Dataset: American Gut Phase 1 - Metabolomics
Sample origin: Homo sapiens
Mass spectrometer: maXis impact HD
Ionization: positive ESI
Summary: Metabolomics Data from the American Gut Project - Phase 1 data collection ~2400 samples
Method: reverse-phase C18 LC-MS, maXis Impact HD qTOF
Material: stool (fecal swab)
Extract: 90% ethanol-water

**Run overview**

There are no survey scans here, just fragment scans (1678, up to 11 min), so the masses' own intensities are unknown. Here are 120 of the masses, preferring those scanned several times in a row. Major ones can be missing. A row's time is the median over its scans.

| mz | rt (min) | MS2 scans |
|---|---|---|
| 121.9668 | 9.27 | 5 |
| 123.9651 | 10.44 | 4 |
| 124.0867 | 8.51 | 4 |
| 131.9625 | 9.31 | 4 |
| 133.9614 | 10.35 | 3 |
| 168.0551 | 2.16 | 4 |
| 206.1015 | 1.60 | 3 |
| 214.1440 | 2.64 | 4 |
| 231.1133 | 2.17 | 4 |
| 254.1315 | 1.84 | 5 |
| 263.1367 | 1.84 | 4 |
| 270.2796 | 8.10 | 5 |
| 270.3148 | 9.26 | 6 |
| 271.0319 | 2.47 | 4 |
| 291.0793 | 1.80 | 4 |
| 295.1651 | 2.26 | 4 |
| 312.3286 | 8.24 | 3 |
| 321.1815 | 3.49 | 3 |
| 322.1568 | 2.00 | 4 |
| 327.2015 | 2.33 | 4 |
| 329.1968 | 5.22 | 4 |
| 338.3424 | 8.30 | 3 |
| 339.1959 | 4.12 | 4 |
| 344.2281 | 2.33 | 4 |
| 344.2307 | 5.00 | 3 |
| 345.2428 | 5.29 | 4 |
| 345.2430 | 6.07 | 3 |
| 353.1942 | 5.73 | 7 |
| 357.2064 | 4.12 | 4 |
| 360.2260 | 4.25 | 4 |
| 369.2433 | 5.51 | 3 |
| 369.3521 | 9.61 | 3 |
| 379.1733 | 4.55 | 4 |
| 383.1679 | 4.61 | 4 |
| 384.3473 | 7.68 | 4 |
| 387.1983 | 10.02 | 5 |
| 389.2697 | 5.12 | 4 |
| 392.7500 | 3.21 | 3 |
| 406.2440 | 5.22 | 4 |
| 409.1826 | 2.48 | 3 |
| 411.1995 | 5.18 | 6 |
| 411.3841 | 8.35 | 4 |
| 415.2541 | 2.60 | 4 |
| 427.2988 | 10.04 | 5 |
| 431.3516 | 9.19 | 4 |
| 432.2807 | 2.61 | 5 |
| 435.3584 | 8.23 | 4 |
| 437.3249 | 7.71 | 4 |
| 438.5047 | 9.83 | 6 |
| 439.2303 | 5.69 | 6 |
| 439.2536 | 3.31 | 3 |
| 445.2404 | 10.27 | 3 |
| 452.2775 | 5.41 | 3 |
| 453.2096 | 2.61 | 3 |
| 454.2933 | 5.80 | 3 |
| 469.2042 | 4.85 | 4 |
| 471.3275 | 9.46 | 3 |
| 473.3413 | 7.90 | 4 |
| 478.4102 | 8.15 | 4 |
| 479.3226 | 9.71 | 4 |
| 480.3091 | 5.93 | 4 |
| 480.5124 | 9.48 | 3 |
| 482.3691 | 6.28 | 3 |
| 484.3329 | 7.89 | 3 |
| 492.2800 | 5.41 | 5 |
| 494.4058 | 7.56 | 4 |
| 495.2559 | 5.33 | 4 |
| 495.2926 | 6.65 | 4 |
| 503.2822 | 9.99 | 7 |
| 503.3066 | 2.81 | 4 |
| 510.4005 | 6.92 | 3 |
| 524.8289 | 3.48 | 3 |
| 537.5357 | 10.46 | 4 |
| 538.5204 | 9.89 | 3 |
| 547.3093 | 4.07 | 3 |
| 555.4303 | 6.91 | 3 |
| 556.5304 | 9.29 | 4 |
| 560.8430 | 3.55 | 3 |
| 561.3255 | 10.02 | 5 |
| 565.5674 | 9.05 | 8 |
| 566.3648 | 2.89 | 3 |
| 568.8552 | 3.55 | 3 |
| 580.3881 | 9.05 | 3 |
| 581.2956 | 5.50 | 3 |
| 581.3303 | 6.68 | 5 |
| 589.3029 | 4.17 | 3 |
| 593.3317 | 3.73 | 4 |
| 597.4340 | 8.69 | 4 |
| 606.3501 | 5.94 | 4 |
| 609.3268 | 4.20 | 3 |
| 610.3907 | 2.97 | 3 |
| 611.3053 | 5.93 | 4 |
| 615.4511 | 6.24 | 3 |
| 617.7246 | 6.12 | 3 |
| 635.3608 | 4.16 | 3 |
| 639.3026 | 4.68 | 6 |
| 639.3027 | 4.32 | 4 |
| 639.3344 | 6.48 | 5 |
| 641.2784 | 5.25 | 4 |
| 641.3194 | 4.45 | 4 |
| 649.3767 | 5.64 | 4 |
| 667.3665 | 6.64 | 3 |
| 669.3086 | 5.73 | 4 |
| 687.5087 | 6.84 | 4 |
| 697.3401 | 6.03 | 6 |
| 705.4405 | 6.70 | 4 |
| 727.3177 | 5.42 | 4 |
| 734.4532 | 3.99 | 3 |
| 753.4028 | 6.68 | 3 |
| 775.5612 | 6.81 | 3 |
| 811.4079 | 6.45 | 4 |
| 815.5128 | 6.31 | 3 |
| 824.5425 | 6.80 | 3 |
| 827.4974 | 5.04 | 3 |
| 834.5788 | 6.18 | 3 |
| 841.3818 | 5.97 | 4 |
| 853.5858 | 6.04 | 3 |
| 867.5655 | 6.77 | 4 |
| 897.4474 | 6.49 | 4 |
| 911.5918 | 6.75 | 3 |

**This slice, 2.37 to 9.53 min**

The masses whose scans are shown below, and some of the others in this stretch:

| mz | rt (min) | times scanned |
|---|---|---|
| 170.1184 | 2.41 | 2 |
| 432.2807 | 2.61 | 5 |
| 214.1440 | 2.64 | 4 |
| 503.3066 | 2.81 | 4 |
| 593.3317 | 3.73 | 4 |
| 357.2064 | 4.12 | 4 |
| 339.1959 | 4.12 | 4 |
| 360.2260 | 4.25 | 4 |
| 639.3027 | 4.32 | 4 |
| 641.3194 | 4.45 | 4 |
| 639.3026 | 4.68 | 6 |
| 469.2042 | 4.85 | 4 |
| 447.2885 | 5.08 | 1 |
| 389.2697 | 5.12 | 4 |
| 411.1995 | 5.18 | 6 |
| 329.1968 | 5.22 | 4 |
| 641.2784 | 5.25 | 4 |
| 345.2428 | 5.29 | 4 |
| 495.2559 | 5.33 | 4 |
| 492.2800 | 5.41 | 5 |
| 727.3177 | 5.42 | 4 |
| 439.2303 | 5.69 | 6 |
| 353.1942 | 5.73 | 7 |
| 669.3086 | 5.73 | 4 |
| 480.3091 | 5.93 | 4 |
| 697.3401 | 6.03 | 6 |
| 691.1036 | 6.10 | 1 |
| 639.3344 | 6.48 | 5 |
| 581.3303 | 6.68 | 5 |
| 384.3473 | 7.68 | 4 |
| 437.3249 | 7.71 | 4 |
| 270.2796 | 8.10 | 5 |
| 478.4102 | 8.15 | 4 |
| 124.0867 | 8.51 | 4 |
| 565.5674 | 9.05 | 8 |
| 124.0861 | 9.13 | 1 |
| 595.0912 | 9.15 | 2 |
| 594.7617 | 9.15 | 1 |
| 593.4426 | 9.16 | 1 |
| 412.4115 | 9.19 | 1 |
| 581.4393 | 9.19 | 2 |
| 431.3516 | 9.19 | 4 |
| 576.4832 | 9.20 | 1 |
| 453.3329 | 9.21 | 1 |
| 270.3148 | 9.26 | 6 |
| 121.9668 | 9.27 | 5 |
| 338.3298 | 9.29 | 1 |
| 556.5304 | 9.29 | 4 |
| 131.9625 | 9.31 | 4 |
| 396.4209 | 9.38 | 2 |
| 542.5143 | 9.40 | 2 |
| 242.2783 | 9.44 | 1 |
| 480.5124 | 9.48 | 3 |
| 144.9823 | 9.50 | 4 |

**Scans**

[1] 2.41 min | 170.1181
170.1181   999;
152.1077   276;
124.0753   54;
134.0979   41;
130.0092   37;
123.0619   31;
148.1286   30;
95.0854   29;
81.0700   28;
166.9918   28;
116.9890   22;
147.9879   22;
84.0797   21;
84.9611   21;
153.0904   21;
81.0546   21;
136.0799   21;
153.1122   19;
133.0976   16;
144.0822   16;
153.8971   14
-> Best ion formula, uncertain: C9H16NO2+.

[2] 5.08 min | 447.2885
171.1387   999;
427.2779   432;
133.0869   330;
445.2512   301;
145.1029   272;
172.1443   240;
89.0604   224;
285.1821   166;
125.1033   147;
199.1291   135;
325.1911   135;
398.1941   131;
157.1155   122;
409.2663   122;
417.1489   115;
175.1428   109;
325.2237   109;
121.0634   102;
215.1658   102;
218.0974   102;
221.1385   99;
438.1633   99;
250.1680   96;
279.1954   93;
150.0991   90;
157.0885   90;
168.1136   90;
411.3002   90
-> Low-mass fragments fit 171.1387 C10H19O2+, 89.0604 C4H9O2+. Commonly read as 89.0604 (polyethylene glycol unit), though other structures fit.

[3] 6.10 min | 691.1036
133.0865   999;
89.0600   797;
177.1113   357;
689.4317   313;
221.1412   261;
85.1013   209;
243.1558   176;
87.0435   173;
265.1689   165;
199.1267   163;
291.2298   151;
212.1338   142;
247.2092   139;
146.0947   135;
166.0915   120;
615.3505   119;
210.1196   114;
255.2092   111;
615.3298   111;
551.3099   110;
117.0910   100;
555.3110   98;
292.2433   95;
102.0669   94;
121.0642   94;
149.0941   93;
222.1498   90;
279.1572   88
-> Low-mass fragments fit 117.0910 C6H13O2+, 89.0600 C4H9O2+, 87.0435 C4H7O2+, 85.1013 C6H13+. Commonly read as 89.0600 (polyethylene glycol unit), though other structures fit.

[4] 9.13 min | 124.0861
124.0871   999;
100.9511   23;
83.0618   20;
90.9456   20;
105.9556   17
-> Composition C6H10N3+; not identified further. A better scan would help confirm this.

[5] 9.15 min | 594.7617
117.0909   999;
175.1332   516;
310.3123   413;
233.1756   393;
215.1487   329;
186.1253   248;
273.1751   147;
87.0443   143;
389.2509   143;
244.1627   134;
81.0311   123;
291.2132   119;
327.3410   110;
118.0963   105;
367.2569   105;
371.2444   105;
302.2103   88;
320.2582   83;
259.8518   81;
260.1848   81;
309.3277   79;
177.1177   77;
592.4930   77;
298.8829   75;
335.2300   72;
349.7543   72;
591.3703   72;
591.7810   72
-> Low-mass fragments fit 87.0443 C4H7O2+.

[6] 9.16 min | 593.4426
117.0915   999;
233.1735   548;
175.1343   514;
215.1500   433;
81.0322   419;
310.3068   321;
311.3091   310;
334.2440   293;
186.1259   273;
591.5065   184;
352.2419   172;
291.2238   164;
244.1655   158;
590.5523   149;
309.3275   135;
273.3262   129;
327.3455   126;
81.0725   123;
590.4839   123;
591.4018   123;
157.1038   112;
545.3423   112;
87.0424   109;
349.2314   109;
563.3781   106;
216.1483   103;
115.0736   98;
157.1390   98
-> Low-mass fragments fit 117.0915 C6H13O2+.

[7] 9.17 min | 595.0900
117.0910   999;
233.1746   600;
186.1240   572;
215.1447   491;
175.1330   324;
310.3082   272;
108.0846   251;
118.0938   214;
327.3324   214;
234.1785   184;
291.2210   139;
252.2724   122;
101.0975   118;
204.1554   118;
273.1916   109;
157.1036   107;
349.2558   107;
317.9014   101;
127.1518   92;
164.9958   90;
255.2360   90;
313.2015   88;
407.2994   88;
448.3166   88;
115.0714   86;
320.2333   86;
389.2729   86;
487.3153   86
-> Low-mass fragments fit 117.0910 C6H13O2+.

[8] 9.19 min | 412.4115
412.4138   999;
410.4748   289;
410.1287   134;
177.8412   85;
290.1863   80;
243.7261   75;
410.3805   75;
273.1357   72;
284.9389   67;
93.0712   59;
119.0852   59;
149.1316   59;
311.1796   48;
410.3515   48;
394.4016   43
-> Mass differences fit H2O to 394.4016. Low-mass fragments fit 149.1316 C11H17+, 119.0852 C9H11+.

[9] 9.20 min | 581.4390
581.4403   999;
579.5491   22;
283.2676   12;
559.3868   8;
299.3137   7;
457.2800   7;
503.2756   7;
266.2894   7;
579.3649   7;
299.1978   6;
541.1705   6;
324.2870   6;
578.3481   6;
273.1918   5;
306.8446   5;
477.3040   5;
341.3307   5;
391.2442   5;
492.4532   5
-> Best ion formula, uncertain: C32H62NaO7+. Another ion of the same compound would help confirm this.

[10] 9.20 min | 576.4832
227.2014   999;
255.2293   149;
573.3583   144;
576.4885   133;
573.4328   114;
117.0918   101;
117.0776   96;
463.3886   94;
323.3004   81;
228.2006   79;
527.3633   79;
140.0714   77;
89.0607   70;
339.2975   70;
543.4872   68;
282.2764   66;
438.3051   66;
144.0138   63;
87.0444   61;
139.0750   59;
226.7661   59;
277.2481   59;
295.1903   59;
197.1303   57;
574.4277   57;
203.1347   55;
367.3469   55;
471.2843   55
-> Ion C32H66NO7+, likely [M+NH4]+ of C32H62O7; structure open. A better scan would help confirm this.
Assigned peaks:
- m/z 87.0444 C4H7O2+
- m/z 117.0918 C6H13O2+
- m/z 139.0750 C8H11O2+
- m/z 227.2014 C14H27O2+
- m/z 295.1903 C17H27O4+
- m/z 576.4885 C32H66NO7+ precursor
Chance of each structure for C32H62O7 [M+NH4]+:
- CCCCCCCCCCCC(=O)OCCOCCOCCOCCOC(=O)CCCCCCCCCCC 24%
- other 76%

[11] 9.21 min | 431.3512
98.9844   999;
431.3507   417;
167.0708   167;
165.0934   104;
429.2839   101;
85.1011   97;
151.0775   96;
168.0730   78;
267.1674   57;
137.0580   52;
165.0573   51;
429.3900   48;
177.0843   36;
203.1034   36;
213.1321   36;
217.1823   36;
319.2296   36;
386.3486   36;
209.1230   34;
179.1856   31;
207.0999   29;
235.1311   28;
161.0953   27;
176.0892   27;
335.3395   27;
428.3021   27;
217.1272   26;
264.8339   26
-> Best ion formula, uncertain: C28H47O3+. A better scan would help confirm this. Much of the strong signal is not assigned to this ion.

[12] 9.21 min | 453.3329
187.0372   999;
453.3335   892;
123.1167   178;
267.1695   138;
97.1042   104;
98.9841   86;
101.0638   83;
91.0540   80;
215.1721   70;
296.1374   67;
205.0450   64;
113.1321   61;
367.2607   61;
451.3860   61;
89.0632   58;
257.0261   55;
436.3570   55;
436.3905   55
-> Best ion formula, uncertain: C30H45O3+. A better scan would help confirm this.

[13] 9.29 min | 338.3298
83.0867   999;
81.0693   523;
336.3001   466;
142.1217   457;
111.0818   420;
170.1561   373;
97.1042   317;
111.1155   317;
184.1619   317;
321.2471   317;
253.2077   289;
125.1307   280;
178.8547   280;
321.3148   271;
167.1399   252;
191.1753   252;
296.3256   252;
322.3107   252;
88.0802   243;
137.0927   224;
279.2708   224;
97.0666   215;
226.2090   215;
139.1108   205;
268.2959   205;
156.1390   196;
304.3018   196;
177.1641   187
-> Low-mass fragments fit 81.0693 C6H9+.

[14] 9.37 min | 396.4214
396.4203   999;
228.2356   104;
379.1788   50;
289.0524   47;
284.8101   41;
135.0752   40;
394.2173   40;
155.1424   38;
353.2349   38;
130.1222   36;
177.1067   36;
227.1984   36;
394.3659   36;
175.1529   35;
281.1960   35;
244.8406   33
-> Best ion formula, uncertain: C26H54NO+. A better scan would help confirm this.

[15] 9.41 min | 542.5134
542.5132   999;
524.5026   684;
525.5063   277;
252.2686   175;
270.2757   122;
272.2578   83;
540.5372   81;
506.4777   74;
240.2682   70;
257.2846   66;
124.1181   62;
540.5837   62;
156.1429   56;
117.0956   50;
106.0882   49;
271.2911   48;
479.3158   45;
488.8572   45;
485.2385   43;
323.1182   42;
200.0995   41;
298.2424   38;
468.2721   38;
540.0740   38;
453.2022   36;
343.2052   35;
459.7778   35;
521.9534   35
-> Ion C33H68NO4+, likely [M+H]+ of C33H67NO4; structure open. Class: Sphingolipids.
Assigned peaks:
- m/z 240.2682 C16H34N+
- m/z 252.2686 C17H34N+
- m/z 257.2846 C17H37O+
- m/z 272.2578 C16H34NO2+
- m/z 524.5026 C33H66NO3+ (H2O lost)
- m/z 542.5132 C33H68NO4+ precursor

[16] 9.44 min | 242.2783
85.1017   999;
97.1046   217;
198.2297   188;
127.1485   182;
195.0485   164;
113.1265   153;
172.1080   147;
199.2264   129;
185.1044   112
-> No confident match or formula.

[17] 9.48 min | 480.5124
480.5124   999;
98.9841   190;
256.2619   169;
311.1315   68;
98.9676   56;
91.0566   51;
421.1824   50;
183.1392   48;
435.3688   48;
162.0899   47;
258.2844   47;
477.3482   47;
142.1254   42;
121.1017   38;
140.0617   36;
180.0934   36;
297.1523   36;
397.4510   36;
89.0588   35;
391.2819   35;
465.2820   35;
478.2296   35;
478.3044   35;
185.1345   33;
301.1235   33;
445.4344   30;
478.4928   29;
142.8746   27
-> Best ion formula, uncertain: C32H66NO+. A better scan would help confirm this.

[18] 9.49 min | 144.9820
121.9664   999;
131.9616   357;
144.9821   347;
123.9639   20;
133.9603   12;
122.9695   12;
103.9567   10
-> Likely inorganic or metal-containing ion.

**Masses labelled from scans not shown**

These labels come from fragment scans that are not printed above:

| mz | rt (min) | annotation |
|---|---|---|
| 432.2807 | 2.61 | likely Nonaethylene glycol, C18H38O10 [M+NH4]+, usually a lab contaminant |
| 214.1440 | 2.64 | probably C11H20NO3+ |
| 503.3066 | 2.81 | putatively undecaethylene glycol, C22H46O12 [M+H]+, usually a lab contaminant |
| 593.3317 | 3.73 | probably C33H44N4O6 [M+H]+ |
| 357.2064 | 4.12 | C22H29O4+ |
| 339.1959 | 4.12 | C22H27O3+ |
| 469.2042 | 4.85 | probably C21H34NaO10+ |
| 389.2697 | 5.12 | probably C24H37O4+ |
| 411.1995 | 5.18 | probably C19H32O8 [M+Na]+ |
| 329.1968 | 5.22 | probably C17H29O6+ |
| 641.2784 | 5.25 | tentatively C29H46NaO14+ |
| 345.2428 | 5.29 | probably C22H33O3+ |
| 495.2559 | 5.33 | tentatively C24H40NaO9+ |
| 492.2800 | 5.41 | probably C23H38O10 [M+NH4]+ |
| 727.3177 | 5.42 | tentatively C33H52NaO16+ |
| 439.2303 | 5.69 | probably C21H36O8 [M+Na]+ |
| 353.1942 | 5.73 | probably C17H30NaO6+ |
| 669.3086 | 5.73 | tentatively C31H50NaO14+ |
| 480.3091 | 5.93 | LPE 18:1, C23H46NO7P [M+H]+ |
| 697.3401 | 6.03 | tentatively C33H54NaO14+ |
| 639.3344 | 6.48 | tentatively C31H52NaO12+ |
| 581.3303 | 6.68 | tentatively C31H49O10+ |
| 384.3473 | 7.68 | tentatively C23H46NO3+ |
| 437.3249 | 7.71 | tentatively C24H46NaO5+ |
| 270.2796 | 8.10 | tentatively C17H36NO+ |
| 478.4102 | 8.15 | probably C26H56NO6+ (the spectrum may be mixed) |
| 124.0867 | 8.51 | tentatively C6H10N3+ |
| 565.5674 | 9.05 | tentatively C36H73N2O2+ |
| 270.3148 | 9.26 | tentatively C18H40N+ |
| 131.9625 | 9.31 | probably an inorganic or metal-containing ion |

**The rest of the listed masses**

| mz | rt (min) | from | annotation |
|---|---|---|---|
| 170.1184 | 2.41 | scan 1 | tentatively C9H16NO2+ |
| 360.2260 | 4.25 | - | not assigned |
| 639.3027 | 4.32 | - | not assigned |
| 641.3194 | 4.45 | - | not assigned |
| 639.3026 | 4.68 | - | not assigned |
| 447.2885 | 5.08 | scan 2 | not assigned |
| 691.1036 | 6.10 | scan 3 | not assigned |
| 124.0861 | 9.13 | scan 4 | probably C6H10N3+ |
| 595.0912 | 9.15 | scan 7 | not assigned |
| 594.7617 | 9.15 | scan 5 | not assigned |
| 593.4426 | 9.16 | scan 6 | not assigned |
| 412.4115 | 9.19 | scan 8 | not assigned |
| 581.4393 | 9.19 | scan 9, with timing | probably [M+Na]+ of the molecule that gives 576.4832 (C32H62O7) |
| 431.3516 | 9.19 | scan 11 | tentatively C28H47O3+ (the spectrum may be mixed) |
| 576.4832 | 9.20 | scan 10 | probably C32H62O7 [M+NH4]+ |
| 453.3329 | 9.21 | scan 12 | tentatively C30H45O3+ |
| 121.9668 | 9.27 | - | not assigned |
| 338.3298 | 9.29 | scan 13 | not assigned |
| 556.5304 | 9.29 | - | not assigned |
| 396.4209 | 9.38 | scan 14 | tentatively C26H54NO+ |
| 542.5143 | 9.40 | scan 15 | probably C33H67NO4 [M+H]+ |
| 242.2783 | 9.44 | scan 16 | not assigned |
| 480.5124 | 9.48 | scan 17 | tentatively C32H66NO+ |
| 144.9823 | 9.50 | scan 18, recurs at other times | probably an inorganic or metal-containing ion (perhaps background, or a peak's tail) |

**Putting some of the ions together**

- At 9.20 min, 2 masses probably come from one molecule, C32H62O7: 576.4832 [M+NH4]+ and 581.4393 [M+Na]+.